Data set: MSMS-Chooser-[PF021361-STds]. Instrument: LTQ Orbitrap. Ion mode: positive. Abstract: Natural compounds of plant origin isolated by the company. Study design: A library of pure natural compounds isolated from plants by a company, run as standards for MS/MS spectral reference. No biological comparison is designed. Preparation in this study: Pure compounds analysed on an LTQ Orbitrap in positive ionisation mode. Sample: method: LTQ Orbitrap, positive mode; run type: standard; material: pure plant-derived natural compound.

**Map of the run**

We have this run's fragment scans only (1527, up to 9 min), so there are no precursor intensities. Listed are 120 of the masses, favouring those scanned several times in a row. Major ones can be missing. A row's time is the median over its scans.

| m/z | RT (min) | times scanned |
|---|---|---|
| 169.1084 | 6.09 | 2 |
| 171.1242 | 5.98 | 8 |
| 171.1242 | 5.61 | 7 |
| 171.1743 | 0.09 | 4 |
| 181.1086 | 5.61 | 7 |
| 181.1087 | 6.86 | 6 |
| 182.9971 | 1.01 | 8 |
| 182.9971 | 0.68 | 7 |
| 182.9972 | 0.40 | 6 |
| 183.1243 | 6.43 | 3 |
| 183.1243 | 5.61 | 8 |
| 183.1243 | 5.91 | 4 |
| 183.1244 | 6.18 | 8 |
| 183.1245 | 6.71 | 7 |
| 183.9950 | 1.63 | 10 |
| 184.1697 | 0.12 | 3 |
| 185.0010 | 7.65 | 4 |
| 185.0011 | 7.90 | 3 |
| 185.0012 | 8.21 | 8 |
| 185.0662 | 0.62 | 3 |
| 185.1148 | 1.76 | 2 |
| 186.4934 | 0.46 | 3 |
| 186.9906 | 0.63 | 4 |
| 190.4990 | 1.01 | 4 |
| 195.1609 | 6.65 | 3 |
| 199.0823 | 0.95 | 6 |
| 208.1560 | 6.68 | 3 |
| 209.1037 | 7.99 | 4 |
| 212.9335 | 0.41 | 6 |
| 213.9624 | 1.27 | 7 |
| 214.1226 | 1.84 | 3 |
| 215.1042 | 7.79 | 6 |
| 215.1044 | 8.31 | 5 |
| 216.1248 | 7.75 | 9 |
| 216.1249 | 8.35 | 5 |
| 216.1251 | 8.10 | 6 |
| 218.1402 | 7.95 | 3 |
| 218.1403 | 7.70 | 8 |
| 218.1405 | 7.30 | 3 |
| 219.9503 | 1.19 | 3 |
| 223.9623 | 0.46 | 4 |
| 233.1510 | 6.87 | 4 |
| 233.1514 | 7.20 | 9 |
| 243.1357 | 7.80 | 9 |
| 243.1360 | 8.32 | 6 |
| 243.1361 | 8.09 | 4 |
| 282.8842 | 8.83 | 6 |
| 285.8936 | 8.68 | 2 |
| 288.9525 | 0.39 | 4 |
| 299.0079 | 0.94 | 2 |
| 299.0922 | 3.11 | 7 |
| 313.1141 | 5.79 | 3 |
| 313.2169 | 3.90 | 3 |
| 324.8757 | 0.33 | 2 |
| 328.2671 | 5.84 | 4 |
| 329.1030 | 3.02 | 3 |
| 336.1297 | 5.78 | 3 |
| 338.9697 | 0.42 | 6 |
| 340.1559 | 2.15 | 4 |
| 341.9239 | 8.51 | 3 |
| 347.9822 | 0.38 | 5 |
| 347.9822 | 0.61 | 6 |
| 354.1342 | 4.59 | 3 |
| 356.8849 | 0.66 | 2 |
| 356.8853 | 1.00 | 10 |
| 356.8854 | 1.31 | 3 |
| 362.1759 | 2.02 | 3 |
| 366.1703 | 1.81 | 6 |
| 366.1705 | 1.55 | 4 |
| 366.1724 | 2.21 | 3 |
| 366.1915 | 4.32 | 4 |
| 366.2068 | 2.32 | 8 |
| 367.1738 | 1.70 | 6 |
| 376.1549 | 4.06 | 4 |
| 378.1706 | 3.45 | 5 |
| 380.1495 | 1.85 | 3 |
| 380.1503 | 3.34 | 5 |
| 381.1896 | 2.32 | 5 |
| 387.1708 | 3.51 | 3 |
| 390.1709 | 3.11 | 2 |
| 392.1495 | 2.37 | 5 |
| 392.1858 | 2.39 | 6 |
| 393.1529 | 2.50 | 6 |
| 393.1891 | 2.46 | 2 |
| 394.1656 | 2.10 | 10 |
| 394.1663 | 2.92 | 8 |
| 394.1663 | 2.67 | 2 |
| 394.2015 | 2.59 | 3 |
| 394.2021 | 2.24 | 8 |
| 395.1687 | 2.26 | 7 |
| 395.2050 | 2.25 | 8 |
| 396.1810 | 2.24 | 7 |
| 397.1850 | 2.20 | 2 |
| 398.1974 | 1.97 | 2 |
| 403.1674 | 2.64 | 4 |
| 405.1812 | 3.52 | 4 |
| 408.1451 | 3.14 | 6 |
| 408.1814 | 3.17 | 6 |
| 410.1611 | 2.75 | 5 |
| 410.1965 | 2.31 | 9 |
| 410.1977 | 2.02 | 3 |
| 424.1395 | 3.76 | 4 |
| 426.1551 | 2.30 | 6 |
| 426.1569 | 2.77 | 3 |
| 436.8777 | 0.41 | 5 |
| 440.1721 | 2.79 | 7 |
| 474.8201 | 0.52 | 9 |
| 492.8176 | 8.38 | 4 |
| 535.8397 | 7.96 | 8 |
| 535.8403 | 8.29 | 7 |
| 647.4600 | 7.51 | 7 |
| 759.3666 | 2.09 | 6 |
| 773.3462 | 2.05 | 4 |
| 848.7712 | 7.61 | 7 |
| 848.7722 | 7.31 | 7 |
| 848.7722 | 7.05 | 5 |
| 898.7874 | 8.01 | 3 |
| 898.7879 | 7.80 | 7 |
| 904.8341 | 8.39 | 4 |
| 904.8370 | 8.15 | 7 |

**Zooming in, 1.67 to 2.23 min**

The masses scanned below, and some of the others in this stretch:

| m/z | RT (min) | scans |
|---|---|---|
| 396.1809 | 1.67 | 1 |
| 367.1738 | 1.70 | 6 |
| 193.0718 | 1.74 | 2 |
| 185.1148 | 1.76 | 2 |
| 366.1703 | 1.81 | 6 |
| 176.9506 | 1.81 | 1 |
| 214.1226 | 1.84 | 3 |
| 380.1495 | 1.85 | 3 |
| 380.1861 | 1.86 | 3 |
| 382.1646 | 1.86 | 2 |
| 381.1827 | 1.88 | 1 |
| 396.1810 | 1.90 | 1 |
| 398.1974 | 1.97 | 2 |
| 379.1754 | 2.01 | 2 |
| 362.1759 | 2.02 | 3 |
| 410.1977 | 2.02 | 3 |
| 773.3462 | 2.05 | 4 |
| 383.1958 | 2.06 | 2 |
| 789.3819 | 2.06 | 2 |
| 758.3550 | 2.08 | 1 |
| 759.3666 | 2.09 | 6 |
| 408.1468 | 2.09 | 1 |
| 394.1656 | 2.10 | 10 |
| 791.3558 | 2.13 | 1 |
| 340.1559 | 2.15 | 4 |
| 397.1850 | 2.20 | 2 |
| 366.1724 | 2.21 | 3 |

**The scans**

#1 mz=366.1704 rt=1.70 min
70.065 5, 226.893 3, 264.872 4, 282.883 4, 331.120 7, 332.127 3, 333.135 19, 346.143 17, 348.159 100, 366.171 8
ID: Ion formula probably C22H24NO4+. (p = 0.74).
Peaks:
- 70.065 = C4H8N+
- 348.159 = C22H22NO3+ loss of H2O
- 366.171 = C22H24NO4+ precursor

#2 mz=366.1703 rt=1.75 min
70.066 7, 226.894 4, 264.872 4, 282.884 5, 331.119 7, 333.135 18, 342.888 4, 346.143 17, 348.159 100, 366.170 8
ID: Ion formula probably C22H24NO4+. (p = 0.74).
Peaks:
- 70.066 = C4H8N+
- 348.159 = C22H22NO3+ loss of H2O
- 366.170 = C22H24NO4+ precursor

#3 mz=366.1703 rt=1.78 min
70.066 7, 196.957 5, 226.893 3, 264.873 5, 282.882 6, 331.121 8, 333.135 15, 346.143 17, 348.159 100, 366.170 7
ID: Ion formula probably C22H24NO4+. (p = 0.74).
Peaks:
- 70.066 = C4H8N+
- 348.159 = C22H22NO3+ loss of H2O
- 366.170 = C22H24NO4+ precursor

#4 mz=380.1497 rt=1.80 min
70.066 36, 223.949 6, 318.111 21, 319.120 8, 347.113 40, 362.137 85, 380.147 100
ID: Ion formula probably C22H22NO5+. (p = 0.53).
Peaks:
- 70.066 = C4H8N+
- 318.111 = C20H16NO3+ loss of C2H6O2
- 362.137 = C22H20NO4+ loss of H2O
- 380.147 = C22H22NO5+ precursor

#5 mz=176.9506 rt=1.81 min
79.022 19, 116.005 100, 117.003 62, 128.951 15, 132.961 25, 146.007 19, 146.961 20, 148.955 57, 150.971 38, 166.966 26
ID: Losses from the precursor: CO to 148.955, CO2 to 132.961.

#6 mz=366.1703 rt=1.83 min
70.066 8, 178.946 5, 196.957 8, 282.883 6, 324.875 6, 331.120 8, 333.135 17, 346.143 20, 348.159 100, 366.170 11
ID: Ion formula probably C22H24NO4+. (p = 0.74).
Peaks:
- 70.066 = C4H8N+
- 348.159 = C22H22NO3+ loss of H2O
- 366.170 = C22H24NO4+ precursor

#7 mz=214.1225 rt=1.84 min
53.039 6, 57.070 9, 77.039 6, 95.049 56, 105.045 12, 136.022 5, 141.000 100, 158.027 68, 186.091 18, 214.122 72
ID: Ion formula probably C14H16NO+. The call may need more than this one scan. Some main peaks are unassigned, so the spectrum may be mixed.

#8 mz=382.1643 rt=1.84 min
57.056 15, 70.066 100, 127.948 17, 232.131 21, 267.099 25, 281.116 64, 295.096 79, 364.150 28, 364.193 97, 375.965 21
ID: Ion C20H25NNaO5+, likely [M+Na]+ of C20H25NO5; structure open. Another ion of the same compound would help confirm this. (p = 0.78).
Peaks:
- 70.066 = C4H8N+
- 232.131 = C12H19NNaO2+
- 267.099 = C15H16NaO3+
- 364.150 = C20H23NNaO4+ loss of H2O

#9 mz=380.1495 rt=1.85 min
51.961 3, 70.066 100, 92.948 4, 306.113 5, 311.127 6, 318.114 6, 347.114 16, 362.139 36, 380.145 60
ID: Losses from the precursor: H2O to 362.139. Tentative formulas, best first: C22H22NO5+ 0.77; C14H26N3O7S+ 0.16. The first would be C22H21NO5 as [M+H]+. If C22H22NO5+: peaks explained: 362.139 C22H20NO4+, 318.114 C20H16NO3+, 311.127 C19H19O4+, 306.113 C19H16NO3+, 70.066 C4H8N+.

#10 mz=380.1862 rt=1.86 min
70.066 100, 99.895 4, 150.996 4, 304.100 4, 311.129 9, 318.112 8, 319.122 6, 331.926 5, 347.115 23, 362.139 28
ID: Ion formula probably C23H26NO4+. Another ion of the same compound would help confirm this. (p = 0.72).
Peaks:
- 70.066 = C4H8N+
- 311.129 = C19H19O4+ loss of C4H7N
- 318.112 = C20H16NO3+

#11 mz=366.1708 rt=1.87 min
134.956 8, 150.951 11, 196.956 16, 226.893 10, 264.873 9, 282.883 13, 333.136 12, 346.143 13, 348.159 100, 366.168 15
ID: Ion formula probably C22H24NO4+. (p = 0.74).
Peaks:
- 348.159 = C22H22NO3+ loss of H2O
- 366.168 = C22H24NO4+ precursor

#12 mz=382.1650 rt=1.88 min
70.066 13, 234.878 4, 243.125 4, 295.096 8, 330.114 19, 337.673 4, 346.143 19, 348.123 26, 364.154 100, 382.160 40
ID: Ion formula probably C22H24NO5+. (p = 0.51).
Peaks:
- 70.066 = C4H8N+
- 243.125 = C12H19O5+
- 295.096 = C18H15O4+ loss of C4H9NO
- 330.114 = C21H16NO3+
- 346.143 = C22H20NO3+ loss of 2 H2O
- 348.123 = C21H18NO4+
- 364.154 = C22H22NO4+ loss of H2O

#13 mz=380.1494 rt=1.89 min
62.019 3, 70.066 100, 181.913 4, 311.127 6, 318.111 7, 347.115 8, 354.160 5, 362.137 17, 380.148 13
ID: Ion formula probably C22H22NO5+. (p = 0.53).
Peaks:
- 70.066 = C4H8N+
- 311.127 = C19H19O4+ loss of C3H3NO
- 318.111 = C20H16NO3+ loss of C2H6O2
- 362.137 = C22H20NO4+ loss of H2O
- 380.148 = C22H22NO5+ precursor

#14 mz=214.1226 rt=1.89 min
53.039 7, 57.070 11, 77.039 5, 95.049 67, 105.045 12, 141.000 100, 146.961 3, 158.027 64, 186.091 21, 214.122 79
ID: Ion formula probably C14H16NO+. The call may need more than this one scan.

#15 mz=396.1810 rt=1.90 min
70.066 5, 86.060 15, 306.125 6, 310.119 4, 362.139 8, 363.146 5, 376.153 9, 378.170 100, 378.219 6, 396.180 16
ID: Losses from the precursor: H2O to 378.170. Tentative formulas, best first: C23H26NO5+ 0.81; C16H31NO8P+ 0.08. The first would be C23H25NO5 as [M+H]+. If C23H26NO5+: peaks explained: 378.170 C23H24NO4+, 362.139 C22H20NO4+, 86.060 C4H8NO+, 70.066 C4H8N+.

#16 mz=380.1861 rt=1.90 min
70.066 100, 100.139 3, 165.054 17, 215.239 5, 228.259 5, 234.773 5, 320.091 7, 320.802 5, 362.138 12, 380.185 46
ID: Ion formula probably C23H26NO4+. (p = 0.60).
Peaks:
- 70.066 = C4H8N+
- 165.054 = C9H9O3+
- 380.185 = C23H26NO4+ precursor
Candidates for C23H25NO4 [M+H]+, with the chance of each:
- COc1cc2c3c(c4cc(OC)c(CO)cc4c2cc1O)CC1CCCN1C3 15%
- COc1cc2c(cc1O)c1c(c3cc(OC)c(OC)cc32)CC2CCCN2C1 4%
- none of these 81%

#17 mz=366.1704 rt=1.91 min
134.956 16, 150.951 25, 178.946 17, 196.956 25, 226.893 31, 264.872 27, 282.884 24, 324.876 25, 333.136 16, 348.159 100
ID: Ion formula probably C22H24NO4+. Some main peaks are unassigned, so the spectrum may be mixed.

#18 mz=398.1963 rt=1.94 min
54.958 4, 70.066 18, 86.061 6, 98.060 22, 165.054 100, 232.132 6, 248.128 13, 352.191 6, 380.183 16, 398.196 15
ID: Ion formula probably C23H28NO5+. (p = 0.74).
Peaks:
- 70.066 = C4H8N+
- 86.061 = C4H8NO+
- 98.060 = C5H8NO+
- 165.054 = C9H9O3+
- 232.132 = C14H18NO2+
- 248.128 = C14H18NO3+
- 352.191 = C22H26NO3+ loss of CH2O2
- 380.183 = C23H26NO4+ loss of H2O
- 398.196 = C23H28NO5+ precursor
Candidates for C23H27NO5 [M+H]+, with the chance of each:
- COc1cccc(C(=O)OCC(=O)N2CCC(Cc3ccccc3)CC2)c1OC 12%
- COc1ccc(C(=O)N2CCc3c(c4c(c(OC)c3OC)CCC4)C2)cc1OC 4%
- none of these 84%

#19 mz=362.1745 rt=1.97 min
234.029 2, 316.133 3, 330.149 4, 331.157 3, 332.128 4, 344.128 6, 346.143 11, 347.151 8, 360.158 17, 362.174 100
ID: Ion C23H24NO3+, likely [M+H]+ of C23H23NO3; structure open. (p = 0.78).
Peaks:
- 316.133 = C21H18NO2+ loss of C2H6O
- 330.149 = C22H20NO2+ loss of CH4O
- 332.128 = C21H18NO3+ loss of C2H6
- 346.143 = C22H20NO3+ loss of CH4
- 362.174 = C23H24NO3+ precursor
Candidates for C23H23NO3 [M+H]+, with the chance of each:
- COc1ccc2c3c(c4cc(OC)c(OC)cc4c2c1)CN1CCCC1=C3 (in silico) 10%
- COc1cc2c(cc1OC)C1CCCCC1N=C2c1cc2ccccc2o1 3%
- COc1ccc2c3c(c4cc(OC)c(OC)cc4c2c1)C=C1CCCN1C3 (in silico) 3%
- none of these 84%

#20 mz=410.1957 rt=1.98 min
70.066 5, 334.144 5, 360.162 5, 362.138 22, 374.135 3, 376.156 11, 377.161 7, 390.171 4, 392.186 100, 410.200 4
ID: Ion C24H28NO5+, likely [M+H]+ of C24H27NO5; structure open. (p = 0.98).
Peaks:
- 70.066 = C4H8N+
- 334.144 = C21H20NO3+ loss of C3H8O2
- 360.162 = C23H22NO3+
- 362.138 = C22H20NO4+
- 376.156 = C23H22NO4+
- 392.186 = C24H26NO4+ loss of H2O
- 410.200 = C24H28NO5+ precursor
Candidates for C24H27NO5 [M+H]+, with the chance of each:
- Tylophorinicine, COc1cc2c3c(c4cc(OC)c(OC)cc4c2cc1OC)C(O)C1CCCN1C3 18%
- none of these 82%

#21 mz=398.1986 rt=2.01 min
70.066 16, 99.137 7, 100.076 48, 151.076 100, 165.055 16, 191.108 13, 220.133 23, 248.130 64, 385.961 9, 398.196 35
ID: Ion formula probably C23H28NO5+. A better scan would help confirm this. (p = 0.70).
Peaks:
- 70.066 = C4H8N+
- 100.076 = C5H10NO+
- 151.076 = C9H11O2+
- 165.055 = C9H9O3+
- 191.108 = C12H15O2+
- 220.133 = C13H18NO2+
- 248.130 = C14H18NO3+
- 398.196 = C23H28NO5+ precursor
Candidates for C23H27NO5 [M+H]+, with the chance of each:
- COc1cccc(C(=O)OCC(=O)N2CCC(Cc3ccccc3)CC2)c1OC 7%
- COc1ccc(C(=O)N2CCc3c(c4c(c(OC)c3OC)CCC4)C2)cc1OC 3%
- none of these 90%

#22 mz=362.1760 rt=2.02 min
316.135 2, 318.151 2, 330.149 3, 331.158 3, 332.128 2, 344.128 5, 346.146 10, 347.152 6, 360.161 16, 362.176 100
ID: Ion C23H24NO3+, likely [M+H]+ of C23H23NO3; structure open. (p = 0.78).
Peaks:
- 316.135 = C21H18NO2+ loss of C2H6O
- 318.151 = C21H20NO2+ loss of C2H4O
- 330.149 = C22H20NO2+ loss of CH4O
- 332.128 = C21H18NO3+ loss of C2H6
- 346.146 = C22H20NO3+ loss of CH4
- 362.176 = C23H24NO3+ precursor
Candidates for C23H23NO3 [M+H]+, with the chance of each:
- COc1ccc2c3c(c4cc(OC)c(OC)cc4c2c1)CN1CCCC1=C3 (in silico) 10%
- COc1cc2c(cc1OC)C1CCCCC1N=C2c1cc2ccccc2o1 3%
- COc1ccc2c3c(c4cc(OC)c(OC)cc4c2c1)C=C1CCCN1C3 (in silico) 3%
- none of these 84%

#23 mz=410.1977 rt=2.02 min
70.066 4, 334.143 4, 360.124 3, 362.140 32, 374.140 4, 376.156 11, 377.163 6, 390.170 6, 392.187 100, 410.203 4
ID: Composition C24H28NO5+; not identified further. (p = 0.98).
Peaks:
- 362.140 = C22H20NO4+
- 376.156 = C23H22NO4+
- 392.187 = C24H26NO4+ loss of H2O

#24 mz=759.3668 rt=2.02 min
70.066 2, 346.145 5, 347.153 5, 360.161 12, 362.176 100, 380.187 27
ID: Ion formula probably C46H51N2O8+. Another ion of the same compound would help confirm this. (p = 0.86).
Peaks:
- 346.145 = C22H20NO3+
- 347.153 = C25H19N2+
- 360.161 = C23H22NO3+
- 362.176 = C23H24NO3+
- 380.187 = C23H26NO4+

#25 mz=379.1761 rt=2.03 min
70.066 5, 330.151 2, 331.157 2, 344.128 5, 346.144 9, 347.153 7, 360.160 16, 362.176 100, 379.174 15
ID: Low-mass fragments fit 70.066 C4H8N+. Tentative formulas, best first: C21H23N4O3+ 0.34.

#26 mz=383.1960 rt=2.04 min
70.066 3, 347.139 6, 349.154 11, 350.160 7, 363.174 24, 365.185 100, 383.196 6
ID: Ion formula probably C22H27N2O4+. (p = 0.55).
Peaks:
- 349.154 = C21H21N2O3+
- 365.185 = C22H25N2O3+ loss of H2O
- 383.196 = C22H27N2O4+ precursor

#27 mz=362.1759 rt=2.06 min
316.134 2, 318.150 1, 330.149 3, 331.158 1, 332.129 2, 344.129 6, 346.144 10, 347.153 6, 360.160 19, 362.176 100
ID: Ion C23H24NO3+, likely [M+H]+ of C23H23NO3; structure open.

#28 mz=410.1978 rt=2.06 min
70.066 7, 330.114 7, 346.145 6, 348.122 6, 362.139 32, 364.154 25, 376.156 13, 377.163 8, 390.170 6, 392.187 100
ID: Ion C24H28NO5+, likely [M+H]+ of C24H27NO5; structure open. (p = 0.97).
Peaks:
- 70.066 = C4H8N+
- 330.114 = C21H16NO3+
- 346.145 = C22H20NO3+
- 348.122 = C21H18NO4+
- 362.139 = C22H20NO4+
- 364.154 = C22H22NO4+ loss of C2H6O
- 376.156 = C23H22NO4+
- 392.187 = C24H26NO4+ loss of H2O
Candidates for C24H27NO5 [M+H]+, with the chance of each:
- Tylophorinicine, COc1cc2c3c(c4cc(OC)c(OC)cc4c2cc1OC)C(O)C1CCCN1C3 17%
- none of these 83%

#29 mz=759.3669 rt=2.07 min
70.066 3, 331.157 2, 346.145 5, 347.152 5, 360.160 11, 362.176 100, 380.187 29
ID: Ion formula probably C46H51N2O8+. Another ion of the same compound would help confirm this. (p = 0.82).
Peaks:
- 346.145 = C22H20NO3+
- 360.160 = C23H22NO3+
- 362.176 = C23H24NO3+
- 380.187 = C23H26NO4+

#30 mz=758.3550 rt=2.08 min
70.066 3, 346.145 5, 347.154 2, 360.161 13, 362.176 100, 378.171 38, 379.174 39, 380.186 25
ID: Tentative formulas, best first: C43H52NO11+ 0.14.

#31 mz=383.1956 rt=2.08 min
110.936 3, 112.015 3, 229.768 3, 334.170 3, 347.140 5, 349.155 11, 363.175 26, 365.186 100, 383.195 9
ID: Ion formula probably C22H27N2O4+. (p = 0.55).
Peaks:
- 349.155 = C21H21N2O3+
- 365.186 = C22H25N2O3+ loss of H2O
- 383.195 = C22H27N2O4+ precursor

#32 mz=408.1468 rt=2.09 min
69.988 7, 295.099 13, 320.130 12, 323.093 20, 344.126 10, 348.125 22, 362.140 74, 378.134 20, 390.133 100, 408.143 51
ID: Ion formula probably C23H22NO6+. (p = 0.61).
Peaks:
- 320.130 = C20H18NO3+ loss of C3H4O3
- 323.093 = C19H15O5+ loss of C4H7NO
- 348.125 = C21H18NO4+ loss of C2H4O2
- 362.140 = C22H20NO4+ loss of CH2O2
- 378.134 = C22H20NO5+ loss of CH2O
- 390.133 = C23H20NO5+ loss of H2O
- 408.143 = C23H22NO6+ precursor
Candidates for C23H21NO6 [M+H]+, with the chance of each:
- COc1ccc(N2C3=C(C(=O)CCC3)C3(O)C(=O)c4ccccc4C23O)c(OC)c1 15%
- COc1ccc(N2C3=C(C(=O)CCC3)C3(O)C(=O)c4ccccc4C23O)cc1OC 5%
- none of these 80%

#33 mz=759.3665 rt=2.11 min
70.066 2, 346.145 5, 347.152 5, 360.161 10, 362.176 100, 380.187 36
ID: Ion formula probably C46H51N2O8+. Another ion of the same compound would help confirm this. (p = 0.84).
Peaks:
- 346.145 = C22H20NO3+
- 360.161 = C23H22NO3+
- 362.176 = C23H24NO3+
- 380.187 = C23H26NO4+

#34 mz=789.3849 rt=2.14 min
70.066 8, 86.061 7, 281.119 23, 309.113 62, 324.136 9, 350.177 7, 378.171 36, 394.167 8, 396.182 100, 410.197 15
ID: Low-mass fragments fit 86.061 C4H8NO+, 70.066 C4H8N+.

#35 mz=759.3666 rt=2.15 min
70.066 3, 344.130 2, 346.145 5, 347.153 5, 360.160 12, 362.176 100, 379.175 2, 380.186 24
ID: Ion formula probably C46H51N2O8+. Another ion of the same compound would help confirm this. (p = 0.86).
Peaks:
- 346.145 = C22H20NO3+
- 347.153 = C25H19N2+
- 360.160 = C23H22NO3+
- 362.176 = C23H24NO3+
- 380.186 = C23H26NO4+

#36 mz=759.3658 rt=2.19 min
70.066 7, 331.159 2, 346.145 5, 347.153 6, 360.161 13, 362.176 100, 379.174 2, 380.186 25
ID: Ion formula probably C46H51N2O8+. Another ion of the same compound would help confirm this. (p = 0.87).
Peaks:
- 70.066 = C4H8N+
- 346.145 = C22H20NO3+
- 347.153 = C25H19N2+
- 360.161 = C23H22NO3+
- 362.176 = C23H24NO3+
- 380.186 = C23H26NO4+

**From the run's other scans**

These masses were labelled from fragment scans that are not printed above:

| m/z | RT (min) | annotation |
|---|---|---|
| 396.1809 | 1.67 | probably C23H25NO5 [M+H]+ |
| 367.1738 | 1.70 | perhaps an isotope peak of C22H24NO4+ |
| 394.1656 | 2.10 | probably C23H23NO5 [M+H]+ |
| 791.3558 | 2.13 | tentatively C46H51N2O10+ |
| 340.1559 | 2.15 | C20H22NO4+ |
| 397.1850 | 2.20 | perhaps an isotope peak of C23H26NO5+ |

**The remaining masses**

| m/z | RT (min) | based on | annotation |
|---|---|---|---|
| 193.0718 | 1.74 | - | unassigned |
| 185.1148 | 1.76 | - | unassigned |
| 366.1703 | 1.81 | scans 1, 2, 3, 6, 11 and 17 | tentatively C22H24NO4+ |
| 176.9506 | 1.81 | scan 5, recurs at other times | unassigned (perhaps background, or a peak's tail) |
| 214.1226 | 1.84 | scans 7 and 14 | tentatively C14H16NO+ (the spectrum may be mixed) |
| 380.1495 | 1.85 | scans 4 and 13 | tentatively C22H22NO5+ |
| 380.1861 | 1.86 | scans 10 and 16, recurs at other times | tentatively C23H26NO4+ (perhaps background, or a peak's tail) |
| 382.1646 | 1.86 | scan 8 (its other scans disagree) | probably C20H25NO5 [M+Na]+ |
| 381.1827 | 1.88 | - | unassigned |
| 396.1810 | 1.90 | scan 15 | unassigned |
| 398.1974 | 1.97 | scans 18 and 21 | tentatively C23H28NO5+ |
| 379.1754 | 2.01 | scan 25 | unassigned |
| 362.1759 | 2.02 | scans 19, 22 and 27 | probably C23H23NO3 [M+H]+ |
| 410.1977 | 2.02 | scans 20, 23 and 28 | probably C24H27NO5 [M+H]+ |
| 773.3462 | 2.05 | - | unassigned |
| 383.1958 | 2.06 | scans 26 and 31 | tentatively C22H27N2O4+ |
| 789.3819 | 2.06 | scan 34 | unassigned |
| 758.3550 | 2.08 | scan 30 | unassigned |
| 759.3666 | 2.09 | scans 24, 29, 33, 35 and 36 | tentatively C46H51N2O8+ |
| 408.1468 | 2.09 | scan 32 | tentatively C23H22NO6+ |
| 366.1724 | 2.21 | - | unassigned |